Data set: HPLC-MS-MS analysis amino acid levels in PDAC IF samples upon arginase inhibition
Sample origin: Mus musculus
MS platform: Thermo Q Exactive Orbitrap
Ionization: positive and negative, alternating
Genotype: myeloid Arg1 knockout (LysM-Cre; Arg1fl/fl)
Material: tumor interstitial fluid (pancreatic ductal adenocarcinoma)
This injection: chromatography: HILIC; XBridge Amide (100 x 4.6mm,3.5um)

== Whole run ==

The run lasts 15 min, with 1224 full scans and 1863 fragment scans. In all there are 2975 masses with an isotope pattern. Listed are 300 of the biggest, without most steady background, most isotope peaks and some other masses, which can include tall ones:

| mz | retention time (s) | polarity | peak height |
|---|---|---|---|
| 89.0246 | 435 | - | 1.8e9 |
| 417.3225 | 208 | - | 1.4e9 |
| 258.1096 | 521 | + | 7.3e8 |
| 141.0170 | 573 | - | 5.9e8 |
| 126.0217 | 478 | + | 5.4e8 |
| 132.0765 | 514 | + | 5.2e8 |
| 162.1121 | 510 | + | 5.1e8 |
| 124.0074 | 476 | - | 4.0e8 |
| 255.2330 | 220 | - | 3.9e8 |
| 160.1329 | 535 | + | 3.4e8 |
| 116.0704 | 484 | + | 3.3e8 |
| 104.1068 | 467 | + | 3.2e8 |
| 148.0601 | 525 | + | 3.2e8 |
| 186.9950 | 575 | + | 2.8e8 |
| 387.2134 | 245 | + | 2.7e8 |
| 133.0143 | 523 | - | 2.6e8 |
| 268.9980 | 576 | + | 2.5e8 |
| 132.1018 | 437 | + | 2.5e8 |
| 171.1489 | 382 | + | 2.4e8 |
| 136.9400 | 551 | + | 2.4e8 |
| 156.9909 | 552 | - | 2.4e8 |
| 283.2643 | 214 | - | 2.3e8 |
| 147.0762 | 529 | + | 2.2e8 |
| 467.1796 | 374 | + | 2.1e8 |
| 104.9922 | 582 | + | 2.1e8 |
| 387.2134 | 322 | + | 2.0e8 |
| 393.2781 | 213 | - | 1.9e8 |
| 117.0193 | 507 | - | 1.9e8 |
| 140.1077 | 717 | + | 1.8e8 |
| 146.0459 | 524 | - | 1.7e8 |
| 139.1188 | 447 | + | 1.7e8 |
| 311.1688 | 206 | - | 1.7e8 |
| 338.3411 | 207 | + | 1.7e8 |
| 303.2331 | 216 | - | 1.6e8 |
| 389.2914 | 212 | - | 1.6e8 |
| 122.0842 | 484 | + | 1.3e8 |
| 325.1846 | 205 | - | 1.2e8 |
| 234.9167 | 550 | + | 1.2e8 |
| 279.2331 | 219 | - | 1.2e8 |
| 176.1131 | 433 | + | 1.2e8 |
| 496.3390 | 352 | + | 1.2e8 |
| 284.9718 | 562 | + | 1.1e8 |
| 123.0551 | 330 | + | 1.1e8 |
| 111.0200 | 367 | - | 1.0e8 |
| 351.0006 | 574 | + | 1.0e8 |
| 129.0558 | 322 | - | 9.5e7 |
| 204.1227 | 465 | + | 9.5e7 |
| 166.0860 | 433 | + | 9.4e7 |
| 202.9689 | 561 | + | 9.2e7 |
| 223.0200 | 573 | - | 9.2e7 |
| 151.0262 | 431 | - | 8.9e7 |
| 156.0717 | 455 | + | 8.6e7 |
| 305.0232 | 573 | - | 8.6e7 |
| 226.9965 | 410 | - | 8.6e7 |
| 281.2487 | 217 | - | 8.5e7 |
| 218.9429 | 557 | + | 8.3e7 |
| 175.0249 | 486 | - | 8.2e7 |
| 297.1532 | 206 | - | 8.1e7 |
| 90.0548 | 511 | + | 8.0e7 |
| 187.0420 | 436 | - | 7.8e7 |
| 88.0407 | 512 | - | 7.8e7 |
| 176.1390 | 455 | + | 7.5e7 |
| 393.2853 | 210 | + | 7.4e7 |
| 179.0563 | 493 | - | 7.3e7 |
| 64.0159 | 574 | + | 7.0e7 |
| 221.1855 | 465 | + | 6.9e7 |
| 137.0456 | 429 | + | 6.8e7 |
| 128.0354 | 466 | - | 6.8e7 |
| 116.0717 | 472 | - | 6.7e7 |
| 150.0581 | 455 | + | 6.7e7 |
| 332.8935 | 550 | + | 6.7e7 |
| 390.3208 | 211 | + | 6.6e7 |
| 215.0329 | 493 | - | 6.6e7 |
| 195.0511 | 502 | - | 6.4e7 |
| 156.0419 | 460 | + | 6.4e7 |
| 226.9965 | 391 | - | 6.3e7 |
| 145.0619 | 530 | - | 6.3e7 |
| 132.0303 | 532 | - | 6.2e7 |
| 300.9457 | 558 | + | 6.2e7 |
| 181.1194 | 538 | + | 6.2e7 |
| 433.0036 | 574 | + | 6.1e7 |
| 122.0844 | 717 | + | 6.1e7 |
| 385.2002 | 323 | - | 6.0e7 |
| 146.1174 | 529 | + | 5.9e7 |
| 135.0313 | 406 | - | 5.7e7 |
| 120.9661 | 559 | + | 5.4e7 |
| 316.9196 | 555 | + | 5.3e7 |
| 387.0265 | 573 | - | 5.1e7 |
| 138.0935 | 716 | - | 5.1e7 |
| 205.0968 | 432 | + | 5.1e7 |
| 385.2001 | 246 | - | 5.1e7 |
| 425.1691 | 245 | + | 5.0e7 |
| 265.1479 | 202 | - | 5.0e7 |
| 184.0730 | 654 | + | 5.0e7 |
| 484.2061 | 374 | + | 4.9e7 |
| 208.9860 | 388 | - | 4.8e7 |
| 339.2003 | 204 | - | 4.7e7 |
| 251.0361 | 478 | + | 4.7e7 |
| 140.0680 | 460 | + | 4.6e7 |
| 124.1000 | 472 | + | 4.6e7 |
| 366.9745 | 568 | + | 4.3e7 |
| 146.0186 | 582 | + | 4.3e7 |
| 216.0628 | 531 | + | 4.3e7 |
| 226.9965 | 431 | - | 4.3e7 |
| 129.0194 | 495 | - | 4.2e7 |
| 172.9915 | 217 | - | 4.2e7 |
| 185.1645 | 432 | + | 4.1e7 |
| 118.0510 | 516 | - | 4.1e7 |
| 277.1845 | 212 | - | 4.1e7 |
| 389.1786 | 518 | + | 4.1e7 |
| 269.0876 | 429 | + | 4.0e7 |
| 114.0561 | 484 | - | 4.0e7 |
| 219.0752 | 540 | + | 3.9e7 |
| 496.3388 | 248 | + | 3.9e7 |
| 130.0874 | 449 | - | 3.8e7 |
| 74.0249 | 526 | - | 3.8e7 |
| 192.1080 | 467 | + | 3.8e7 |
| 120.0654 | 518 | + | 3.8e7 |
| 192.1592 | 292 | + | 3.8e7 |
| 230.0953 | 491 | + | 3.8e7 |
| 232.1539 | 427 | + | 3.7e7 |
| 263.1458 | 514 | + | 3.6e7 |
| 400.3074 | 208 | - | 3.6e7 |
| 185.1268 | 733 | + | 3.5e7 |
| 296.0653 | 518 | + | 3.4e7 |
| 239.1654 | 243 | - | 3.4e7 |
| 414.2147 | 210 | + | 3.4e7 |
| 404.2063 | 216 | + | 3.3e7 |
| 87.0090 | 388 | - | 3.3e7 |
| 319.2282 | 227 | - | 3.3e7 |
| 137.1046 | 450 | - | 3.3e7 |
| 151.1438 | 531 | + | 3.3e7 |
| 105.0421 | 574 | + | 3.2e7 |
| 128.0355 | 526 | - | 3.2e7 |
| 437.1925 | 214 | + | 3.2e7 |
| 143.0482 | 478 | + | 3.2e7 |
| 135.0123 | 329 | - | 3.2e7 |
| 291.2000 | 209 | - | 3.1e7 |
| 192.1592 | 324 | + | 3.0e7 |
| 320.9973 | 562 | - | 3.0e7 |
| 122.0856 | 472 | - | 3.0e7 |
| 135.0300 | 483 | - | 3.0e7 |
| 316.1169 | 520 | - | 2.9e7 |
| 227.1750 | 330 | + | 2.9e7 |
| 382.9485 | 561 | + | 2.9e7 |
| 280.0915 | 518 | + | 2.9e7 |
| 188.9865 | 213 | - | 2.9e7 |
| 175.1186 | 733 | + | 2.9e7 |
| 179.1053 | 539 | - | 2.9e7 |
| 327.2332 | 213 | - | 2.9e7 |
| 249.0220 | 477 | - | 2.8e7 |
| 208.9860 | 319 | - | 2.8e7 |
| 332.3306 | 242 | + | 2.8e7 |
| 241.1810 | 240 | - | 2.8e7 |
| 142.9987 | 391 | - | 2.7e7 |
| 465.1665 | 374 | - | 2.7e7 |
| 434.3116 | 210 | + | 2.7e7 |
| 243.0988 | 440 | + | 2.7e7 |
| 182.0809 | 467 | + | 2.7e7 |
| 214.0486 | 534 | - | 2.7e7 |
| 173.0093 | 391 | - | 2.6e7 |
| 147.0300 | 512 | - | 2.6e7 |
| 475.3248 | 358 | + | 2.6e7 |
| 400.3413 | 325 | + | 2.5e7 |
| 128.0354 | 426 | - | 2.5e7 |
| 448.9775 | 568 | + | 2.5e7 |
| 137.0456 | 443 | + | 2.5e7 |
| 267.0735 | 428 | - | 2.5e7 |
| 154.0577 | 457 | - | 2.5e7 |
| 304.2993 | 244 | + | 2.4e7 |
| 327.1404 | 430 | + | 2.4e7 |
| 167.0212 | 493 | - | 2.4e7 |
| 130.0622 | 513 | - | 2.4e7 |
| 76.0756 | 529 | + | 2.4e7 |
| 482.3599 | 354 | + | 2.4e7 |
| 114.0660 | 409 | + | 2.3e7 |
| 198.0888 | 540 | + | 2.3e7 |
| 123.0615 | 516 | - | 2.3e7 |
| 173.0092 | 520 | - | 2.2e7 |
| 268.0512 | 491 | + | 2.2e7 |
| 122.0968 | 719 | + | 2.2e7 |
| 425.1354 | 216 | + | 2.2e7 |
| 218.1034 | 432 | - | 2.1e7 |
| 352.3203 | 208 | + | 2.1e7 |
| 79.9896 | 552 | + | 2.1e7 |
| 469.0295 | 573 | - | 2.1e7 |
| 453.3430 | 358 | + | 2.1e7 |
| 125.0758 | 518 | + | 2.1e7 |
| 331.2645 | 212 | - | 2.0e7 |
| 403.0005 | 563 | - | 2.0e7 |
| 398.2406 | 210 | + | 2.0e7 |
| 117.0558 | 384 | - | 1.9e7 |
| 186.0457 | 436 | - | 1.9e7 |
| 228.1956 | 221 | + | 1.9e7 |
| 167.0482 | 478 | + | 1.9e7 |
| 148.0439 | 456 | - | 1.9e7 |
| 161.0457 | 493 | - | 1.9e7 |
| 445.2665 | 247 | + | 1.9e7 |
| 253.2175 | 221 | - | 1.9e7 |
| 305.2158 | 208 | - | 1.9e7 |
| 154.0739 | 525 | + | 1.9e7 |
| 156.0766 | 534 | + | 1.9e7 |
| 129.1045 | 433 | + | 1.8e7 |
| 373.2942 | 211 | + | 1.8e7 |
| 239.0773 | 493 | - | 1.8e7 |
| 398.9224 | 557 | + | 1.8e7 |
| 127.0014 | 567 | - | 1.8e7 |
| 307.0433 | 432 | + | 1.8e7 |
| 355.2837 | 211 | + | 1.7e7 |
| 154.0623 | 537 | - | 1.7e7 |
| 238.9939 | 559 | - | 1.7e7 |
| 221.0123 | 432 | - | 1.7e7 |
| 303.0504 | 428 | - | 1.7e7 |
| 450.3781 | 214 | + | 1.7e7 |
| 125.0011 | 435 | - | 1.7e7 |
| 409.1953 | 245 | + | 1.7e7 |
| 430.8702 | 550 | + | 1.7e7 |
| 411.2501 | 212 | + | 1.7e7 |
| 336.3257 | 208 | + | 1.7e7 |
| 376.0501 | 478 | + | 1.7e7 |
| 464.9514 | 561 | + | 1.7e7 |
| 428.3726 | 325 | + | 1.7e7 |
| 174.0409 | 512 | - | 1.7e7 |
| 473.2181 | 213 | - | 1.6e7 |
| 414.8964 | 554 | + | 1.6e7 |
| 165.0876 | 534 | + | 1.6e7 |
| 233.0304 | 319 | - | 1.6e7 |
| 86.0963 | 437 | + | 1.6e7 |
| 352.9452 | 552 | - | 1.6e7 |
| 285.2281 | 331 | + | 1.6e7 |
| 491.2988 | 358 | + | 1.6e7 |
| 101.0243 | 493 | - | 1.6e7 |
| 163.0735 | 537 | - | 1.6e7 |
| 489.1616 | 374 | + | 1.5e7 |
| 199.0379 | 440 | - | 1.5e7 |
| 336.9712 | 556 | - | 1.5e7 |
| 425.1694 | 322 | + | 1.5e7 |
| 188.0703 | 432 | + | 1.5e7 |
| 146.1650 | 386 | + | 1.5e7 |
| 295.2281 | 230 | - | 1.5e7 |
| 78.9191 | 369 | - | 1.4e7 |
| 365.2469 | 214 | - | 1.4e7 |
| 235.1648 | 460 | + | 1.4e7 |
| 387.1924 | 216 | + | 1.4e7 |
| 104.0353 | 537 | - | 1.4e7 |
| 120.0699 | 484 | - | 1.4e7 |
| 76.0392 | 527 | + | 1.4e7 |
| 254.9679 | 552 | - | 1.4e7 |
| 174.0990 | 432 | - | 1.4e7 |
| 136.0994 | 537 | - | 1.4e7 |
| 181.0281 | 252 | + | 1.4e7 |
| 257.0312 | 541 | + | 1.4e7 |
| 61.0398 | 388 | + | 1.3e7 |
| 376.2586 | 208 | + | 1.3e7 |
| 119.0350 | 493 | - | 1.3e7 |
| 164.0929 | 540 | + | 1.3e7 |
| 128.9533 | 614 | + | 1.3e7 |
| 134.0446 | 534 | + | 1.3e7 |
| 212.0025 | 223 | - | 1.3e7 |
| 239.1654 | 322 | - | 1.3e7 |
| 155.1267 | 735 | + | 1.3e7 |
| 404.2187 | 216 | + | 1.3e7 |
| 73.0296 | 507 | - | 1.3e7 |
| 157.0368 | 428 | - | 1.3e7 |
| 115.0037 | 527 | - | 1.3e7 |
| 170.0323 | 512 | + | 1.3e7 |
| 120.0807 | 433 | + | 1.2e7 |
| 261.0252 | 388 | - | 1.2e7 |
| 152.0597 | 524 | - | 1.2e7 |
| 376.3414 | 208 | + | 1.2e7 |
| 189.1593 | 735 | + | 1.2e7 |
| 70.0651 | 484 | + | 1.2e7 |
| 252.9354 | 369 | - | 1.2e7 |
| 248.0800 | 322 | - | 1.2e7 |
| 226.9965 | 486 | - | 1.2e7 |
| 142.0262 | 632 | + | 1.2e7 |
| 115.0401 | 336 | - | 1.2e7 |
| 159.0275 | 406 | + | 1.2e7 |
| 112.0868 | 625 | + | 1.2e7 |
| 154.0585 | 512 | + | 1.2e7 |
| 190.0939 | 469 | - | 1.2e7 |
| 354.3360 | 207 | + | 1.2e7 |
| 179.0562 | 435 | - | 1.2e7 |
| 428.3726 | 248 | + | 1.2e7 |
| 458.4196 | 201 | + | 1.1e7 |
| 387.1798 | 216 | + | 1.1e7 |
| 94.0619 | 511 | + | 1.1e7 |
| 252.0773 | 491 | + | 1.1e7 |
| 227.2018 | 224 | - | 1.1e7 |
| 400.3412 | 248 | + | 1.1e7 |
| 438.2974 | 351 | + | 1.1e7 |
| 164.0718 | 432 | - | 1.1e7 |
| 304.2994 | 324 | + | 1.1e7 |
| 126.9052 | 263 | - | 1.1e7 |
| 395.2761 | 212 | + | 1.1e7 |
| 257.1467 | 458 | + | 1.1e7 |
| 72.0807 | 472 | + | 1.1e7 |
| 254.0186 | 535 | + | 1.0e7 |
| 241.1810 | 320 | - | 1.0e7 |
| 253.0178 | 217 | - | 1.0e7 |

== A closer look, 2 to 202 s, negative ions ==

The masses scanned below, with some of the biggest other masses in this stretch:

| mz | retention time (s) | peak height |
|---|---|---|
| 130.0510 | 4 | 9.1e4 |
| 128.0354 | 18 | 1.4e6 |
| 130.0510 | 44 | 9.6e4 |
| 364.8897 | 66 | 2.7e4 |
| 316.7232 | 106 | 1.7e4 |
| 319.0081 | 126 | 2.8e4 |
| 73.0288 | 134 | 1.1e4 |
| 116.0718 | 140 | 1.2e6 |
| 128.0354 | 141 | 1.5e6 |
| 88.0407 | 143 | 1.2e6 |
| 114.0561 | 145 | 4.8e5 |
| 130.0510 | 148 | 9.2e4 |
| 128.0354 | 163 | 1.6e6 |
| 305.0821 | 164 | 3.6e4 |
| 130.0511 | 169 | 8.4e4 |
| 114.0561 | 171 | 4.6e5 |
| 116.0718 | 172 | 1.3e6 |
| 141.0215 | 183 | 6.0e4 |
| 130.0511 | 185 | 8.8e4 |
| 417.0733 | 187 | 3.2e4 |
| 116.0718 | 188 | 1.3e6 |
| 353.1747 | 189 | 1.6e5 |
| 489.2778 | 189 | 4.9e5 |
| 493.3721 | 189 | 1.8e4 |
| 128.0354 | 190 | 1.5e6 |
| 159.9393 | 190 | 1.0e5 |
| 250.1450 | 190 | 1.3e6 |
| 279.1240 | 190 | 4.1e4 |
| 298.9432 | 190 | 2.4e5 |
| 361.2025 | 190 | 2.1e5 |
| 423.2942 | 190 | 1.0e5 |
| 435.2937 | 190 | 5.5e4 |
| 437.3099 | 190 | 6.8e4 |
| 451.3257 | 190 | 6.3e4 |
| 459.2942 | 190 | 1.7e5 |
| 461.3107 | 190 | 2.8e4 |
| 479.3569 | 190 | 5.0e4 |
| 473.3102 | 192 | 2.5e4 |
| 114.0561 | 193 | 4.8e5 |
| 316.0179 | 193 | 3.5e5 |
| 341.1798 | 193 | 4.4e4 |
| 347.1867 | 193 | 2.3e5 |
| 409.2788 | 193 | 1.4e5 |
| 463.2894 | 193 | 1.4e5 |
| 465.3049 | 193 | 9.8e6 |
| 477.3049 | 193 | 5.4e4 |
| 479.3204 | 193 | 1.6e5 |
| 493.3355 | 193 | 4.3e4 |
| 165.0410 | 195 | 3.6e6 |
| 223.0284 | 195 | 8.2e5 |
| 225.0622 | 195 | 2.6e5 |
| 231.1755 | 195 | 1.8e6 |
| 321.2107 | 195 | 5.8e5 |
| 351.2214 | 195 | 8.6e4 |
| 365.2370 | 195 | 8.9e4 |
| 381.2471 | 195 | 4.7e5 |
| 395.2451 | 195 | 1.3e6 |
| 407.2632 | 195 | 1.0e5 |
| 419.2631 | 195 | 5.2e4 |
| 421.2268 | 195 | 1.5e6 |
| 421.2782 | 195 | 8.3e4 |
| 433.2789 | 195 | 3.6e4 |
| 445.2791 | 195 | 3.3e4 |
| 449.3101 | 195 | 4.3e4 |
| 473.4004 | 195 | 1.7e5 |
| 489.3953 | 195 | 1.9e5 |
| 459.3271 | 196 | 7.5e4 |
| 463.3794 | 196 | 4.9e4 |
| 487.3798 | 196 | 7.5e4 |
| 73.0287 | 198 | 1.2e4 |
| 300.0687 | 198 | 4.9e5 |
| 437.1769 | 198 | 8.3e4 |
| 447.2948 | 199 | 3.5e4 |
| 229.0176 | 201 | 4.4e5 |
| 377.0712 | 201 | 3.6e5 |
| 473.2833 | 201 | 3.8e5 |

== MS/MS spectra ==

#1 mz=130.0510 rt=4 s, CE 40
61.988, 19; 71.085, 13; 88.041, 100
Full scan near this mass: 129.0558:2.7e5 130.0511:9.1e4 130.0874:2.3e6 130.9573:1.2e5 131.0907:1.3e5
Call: Composition C5H8NO3-; not identified further. Confidence 1.00.
Peaks:
- 88.041 = C3H6NO2- loss of C2H2O

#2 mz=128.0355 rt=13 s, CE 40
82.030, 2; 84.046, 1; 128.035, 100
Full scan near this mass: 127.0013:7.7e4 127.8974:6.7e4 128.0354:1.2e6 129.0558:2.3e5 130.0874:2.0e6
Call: Composition C5H6NO3-; not identified further. Confidence 1.00.
Peaks:
- 82.030 = C4H4NO- loss of CH2O2
- 84.046 = C4H6NO- loss of CO2
- 128.035 = C5H6NO3- precursor

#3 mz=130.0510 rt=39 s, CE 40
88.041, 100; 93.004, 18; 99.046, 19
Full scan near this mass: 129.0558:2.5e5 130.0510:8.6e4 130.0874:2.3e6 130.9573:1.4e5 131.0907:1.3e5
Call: Composition C5H8NO3-; not identified further. Confidence 0.93.
Peaks:
- 88.041 = C3H6NO2- loss of C2H2O

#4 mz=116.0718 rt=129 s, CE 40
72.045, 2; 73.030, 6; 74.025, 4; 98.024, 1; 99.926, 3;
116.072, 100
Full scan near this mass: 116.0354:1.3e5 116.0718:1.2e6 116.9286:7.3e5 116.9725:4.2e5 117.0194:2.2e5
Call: Composition C5H10NO2-; not identified further. Confidence 1.00.
Peaks:
- 72.045 = C3H6NO- loss of C2H4O
- 73.030 = C3H5O2- loss of C2H5N
- 74.025 = C2H4NO2- loss of C3H6
- 116.072 = C5H10NO2- precursor

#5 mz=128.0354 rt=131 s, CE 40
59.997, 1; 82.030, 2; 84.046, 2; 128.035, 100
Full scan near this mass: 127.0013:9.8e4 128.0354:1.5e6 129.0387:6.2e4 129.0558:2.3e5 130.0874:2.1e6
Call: Composition C5H6NO3-; not identified further. Confidence 1.00.
Peaks:
- 82.030 = C4H4NO- loss of CH2O2
- 84.046 = C4H6NO- loss of CO2
- 128.035 = C5H6NO3- precursor

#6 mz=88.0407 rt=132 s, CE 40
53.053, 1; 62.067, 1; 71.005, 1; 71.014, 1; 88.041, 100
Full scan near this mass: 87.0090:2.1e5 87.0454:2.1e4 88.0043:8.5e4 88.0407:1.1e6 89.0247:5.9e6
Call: Best ion formula, uncertain: C3H6NO2-.

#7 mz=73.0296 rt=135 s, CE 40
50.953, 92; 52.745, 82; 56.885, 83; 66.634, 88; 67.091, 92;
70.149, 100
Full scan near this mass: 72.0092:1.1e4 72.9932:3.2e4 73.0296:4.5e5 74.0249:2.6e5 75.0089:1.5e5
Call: Best ion formula, uncertain: C3H5O2-. Possibly formed in the source. Some main peaks are unassigned, so the spectrum may be mixed.

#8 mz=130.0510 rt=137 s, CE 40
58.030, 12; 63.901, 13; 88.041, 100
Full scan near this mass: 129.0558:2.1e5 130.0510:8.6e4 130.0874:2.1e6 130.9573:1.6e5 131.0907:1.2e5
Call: Composition C5H8NO3-; not identified further. Confidence 1.00.
Peaks:
- 58.030 = C2H4NO- loss of C3H4O2
- 88.041 = C3H6NO2- loss of C2H2O

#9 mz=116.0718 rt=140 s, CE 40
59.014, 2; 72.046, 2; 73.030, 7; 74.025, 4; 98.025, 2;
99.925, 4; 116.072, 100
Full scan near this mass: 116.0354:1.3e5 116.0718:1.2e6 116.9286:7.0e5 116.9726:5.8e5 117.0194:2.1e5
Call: Composition C5H10NO2-; not identified further. Confidence 1.00. Likely class: Carboxylic acids and derivatives.
Peaks:
- 59.014 = C2H3O2- loss of C3H7N
- 72.046 = C3H6NO- loss of C2H4O
- 73.030 = C3H5O2- loss of C2H5N
- 74.025 = C2H4NO2- loss of C3H6
- 116.072 = C5H10NO2- precursor

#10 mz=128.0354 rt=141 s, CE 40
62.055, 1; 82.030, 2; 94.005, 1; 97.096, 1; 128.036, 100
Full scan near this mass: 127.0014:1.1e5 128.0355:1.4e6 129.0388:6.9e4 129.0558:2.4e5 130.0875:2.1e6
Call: Best ion formula, uncertain: C5H6NO3-. Confidence 0.89.
Peaks:
- 82.030 = C4H4NO- loss of CH2O2
- 128.036 = C5H6NO3- precursor

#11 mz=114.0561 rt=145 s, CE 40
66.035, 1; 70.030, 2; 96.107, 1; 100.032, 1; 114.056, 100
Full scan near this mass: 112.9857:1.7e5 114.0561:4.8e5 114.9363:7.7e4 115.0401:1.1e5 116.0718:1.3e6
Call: Best ion formula, uncertain: C5H8NO2-. Confidence 0.78.
Peaks:
- 66.035 = C4H4N- loss of CH4O2
- 70.030 = C3H4NO- loss of C2H4O
- 114.056 = C5H8NO2- precursor

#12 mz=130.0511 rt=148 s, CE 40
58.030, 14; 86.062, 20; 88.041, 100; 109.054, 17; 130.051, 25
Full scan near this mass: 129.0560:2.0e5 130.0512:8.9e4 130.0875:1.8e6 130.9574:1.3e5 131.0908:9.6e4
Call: Composition C5H8NO3-; not identified further. Confidence 1.00. Likely class: Carboxylic acids and derivatives.
Peaks:
- 58.030 = C2H4NO- loss of C3H4O2
- 86.062 = C4H8NO- loss of CO2
- 88.041 = C3H6NO2- loss of C2H2O
- 130.051 = C5H8NO3- precursor

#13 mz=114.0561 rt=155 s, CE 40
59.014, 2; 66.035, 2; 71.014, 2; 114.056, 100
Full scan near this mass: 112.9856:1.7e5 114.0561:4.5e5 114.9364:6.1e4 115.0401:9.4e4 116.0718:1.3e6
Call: Composition C5H8NO2-; not identified further. Confidence 0.95.
Peaks:
- 59.014 = C2H3O2- loss of C3H5N
- 66.035 = C4H4N- loss of CH4O2
- 71.014 = C3H3O2- loss of C2H5N
- 114.056 = C5H8NO2- precursor

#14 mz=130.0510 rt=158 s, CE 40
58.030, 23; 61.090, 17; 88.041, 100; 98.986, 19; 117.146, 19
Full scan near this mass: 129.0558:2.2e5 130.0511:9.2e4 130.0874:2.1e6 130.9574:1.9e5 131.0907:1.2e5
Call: Composition C5H8NO3-; not identified further. Confidence 0.93.
Peaks:
- 58.030 = C2H4NO- loss of C3H4O2
- 88.041 = C3H6NO2- loss of C2H2O

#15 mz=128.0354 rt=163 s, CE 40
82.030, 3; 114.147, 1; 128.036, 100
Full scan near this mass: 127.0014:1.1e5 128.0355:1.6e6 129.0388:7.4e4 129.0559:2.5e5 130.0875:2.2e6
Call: Composition C5H6NO3-; not identified further. A better scan would help confirm this. Confidence 0.98.
Peaks:
- 82.030 = C4H4NO- loss of CH2O2
- 128.036 = C5H6NO3- precursor

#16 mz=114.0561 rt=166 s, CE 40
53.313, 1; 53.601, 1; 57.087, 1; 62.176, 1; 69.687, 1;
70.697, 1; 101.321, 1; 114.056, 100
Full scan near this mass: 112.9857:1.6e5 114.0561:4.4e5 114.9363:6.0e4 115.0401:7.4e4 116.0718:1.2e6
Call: Best ion formula, uncertain: C5H8NO2-. A better scan would help confirm this.

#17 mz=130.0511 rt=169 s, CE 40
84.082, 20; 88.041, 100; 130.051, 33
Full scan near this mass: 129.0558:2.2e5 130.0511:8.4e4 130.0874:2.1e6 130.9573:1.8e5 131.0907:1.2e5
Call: Composition C5H8NO3-; not identified further. Confidence 0.99.
Peaks:
- 88.041 = C3H6NO2- loss of C2H2O
- 130.051 = C5H8NO3- precursor

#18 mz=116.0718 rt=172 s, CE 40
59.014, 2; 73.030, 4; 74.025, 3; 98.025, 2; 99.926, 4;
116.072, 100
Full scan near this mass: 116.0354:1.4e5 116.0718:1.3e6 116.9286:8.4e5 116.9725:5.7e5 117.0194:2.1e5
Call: Composition C5H10NO2-; not identified further. Confidence 1.00.
Peaks:
- 59.014 = C2H3O2- loss of C3H7N
- 73.030 = C3H5O2- loss of C2H5N
- 74.025 = C2H4NO2- loss of C3H6
- 116.072 = C5H10NO2- precursor

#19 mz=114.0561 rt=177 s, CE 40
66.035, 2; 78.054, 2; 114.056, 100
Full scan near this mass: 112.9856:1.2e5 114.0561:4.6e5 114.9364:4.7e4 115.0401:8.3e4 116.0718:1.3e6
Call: Composition C5H8NO2-; not identified further. A better scan would help confirm this. Confidence 0.98.
Peaks:
- 66.035 = C4H4N- loss of CH4O2
- 114.056 = C5H8NO2- precursor

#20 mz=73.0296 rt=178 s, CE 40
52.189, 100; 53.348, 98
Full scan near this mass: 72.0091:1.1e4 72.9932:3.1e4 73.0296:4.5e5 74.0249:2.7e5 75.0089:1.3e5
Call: Composition C3H5O2-; not identified further. Possibly formed in the source. Some main peaks are unassigned, so the spectrum may be mixed.

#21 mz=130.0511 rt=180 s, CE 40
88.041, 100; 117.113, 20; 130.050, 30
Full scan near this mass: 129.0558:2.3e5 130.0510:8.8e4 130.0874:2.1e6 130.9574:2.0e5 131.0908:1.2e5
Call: Composition C5H8NO3-; not identified further. A better scan would help confirm this. Confidence 0.97. The spectrum may be mixed.
Peaks:
- 88.041 = C3H6NO2- loss of C2H2O
- 130.050 = C5H8NO3- precursor

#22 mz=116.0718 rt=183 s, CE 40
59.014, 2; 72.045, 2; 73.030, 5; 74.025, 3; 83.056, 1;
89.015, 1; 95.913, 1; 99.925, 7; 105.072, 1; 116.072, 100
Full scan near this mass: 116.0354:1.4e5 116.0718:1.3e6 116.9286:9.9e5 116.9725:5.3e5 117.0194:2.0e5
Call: Composition C5H10NO2-; not identified further.

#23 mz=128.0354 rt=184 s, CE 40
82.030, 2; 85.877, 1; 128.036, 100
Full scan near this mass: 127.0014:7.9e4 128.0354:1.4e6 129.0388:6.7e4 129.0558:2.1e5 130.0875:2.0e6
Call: Composition C5H6NO3-; not identified further. Confidence 0.98. Likely class: Carboxylic acids and derivatives. A better scan would help confirm this.
Peaks:
- 82.030 = C4H4NO- loss of CH2O2
- 128.036 = C5H6NO3- precursor

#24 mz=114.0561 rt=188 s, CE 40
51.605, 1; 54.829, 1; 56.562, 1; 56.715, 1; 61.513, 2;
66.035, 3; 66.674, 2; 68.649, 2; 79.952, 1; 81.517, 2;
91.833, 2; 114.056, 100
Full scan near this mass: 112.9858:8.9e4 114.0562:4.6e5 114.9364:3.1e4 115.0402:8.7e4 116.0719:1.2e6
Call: Composition C5H8NO2-; not identified further. A better scan would help confirm this.

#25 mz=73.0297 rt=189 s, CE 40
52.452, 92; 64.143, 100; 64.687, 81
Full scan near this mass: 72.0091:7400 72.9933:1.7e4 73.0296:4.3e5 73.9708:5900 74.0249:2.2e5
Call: Best ion formula, uncertain: C3H5O2-. Possibly formed in the source. Some main peaks are unassigned, so the spectrum may be mixed.

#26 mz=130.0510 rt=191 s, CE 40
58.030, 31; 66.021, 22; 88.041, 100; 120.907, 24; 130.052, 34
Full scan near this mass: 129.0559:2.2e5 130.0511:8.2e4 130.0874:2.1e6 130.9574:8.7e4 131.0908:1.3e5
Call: Composition C5H8NO3-; not identified further. Confidence 0.97. Likely class: Carboxylic acids and derivatives.
Peaks:
- 58.030 = C2H4NO- loss of C3H4O2
- 88.041 = C3H6NO2- loss of C2H2O
- 130.052 = C5H8NO3- precursor

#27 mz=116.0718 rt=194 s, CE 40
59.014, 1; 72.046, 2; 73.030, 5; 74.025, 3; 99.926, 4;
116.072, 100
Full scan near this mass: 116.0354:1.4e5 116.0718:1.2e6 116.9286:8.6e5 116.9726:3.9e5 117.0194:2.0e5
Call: Composition C5H10NO2-; not identified further. Confidence 1.00.
Peaks:
- 59.014 = C2H3O2- loss of C3H7N
- 72.046 = C3H6NO- loss of C2H4O
- 73.030 = C3H5O2- loss of C2H5N
- 74.025 = C2H4NO2- loss of C3H6
- 116.072 = C5H10NO2- precursor

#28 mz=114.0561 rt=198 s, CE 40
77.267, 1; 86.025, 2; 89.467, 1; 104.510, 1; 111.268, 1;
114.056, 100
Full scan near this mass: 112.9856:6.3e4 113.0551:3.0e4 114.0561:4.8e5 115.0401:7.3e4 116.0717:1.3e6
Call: Composition C5H8NO2-; not identified further. A better scan would help confirm this.

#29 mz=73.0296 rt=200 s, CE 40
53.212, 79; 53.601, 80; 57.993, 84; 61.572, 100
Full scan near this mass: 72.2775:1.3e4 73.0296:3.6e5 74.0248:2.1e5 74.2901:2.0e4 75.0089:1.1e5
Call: Best ion formula, uncertain: C3H5O2-. Possibly formed in the source. Some main peaks are unassigned, so the spectrum may be mixed.

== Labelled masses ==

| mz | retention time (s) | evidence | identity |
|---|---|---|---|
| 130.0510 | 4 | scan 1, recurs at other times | C5H8NO3- (perhaps background, or a peak's tail) |
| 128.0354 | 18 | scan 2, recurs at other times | C5H6NO3- (perhaps background, or a peak's tail) |
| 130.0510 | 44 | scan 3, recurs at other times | C5H8NO3- (perhaps background, or a peak's tail) |
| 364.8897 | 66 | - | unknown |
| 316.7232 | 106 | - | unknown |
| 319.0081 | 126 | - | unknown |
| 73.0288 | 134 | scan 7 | tentatively C3H5O2- (the spectrum may be mixed) |
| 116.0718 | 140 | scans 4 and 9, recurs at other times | C5H10NO2- (perhaps background, or a peak's tail) |
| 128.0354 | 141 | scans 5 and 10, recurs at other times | C5H6NO3- (perhaps background, or a peak's tail) |
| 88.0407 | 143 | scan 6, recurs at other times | tentatively C3H6NO2- (perhaps background, or a peak's tail) |
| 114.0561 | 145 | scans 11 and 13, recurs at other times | tentatively C5H8NO2- (perhaps background, or a peak's tail) |
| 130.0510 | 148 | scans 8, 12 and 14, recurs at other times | C5H8NO3- (perhaps background, or a peak's tail) |
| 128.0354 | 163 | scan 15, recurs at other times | probably C5H6NO3- (perhaps background, or a peak's tail) |
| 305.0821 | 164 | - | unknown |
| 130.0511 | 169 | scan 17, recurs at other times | C5H8NO3- (perhaps background, or a peak's tail) |
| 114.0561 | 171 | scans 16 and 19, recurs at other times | tentatively C5H8NO2- (perhaps background, or a peak's tail) |
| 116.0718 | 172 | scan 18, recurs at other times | C5H10NO2- (perhaps background, or a peak's tail) |
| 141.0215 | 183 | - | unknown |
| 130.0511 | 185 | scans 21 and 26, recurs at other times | probably C5H8NO3- (the spectrum may be mixed) (perhaps background, or a peak's tail) |
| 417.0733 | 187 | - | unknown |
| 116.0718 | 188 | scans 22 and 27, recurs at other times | probably C5H10NO2- (perhaps background, or a peak's tail) |
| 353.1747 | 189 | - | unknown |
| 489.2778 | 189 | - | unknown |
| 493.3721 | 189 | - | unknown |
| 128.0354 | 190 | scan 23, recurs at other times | probably C5H6NO3- (perhaps background, or a peak's tail) |
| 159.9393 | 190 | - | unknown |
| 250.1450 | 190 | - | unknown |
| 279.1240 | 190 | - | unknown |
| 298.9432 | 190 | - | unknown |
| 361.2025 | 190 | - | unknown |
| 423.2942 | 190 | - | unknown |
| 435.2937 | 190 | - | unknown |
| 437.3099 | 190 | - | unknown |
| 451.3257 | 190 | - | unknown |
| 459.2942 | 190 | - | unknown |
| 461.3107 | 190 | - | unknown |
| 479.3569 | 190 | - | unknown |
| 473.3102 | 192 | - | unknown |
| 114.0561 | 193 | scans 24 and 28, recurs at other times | probably C5H8NO2- (perhaps background, or a peak's tail) |
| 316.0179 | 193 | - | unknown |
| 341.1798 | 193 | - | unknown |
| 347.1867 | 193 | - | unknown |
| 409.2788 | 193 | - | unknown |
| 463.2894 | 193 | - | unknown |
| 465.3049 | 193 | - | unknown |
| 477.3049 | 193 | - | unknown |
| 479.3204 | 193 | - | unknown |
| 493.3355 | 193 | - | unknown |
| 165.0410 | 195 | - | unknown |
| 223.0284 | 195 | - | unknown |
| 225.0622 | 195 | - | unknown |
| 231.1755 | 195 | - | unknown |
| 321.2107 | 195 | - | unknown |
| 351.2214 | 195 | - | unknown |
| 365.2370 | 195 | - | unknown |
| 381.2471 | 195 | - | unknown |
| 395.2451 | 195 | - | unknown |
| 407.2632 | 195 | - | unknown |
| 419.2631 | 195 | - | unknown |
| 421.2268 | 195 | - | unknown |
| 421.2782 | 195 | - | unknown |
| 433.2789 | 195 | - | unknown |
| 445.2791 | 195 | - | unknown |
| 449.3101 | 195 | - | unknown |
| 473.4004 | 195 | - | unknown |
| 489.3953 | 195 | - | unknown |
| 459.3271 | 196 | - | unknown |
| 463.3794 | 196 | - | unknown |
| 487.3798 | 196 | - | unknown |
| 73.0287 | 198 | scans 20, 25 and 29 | probably C3H5O2- (the spectrum may be mixed) |
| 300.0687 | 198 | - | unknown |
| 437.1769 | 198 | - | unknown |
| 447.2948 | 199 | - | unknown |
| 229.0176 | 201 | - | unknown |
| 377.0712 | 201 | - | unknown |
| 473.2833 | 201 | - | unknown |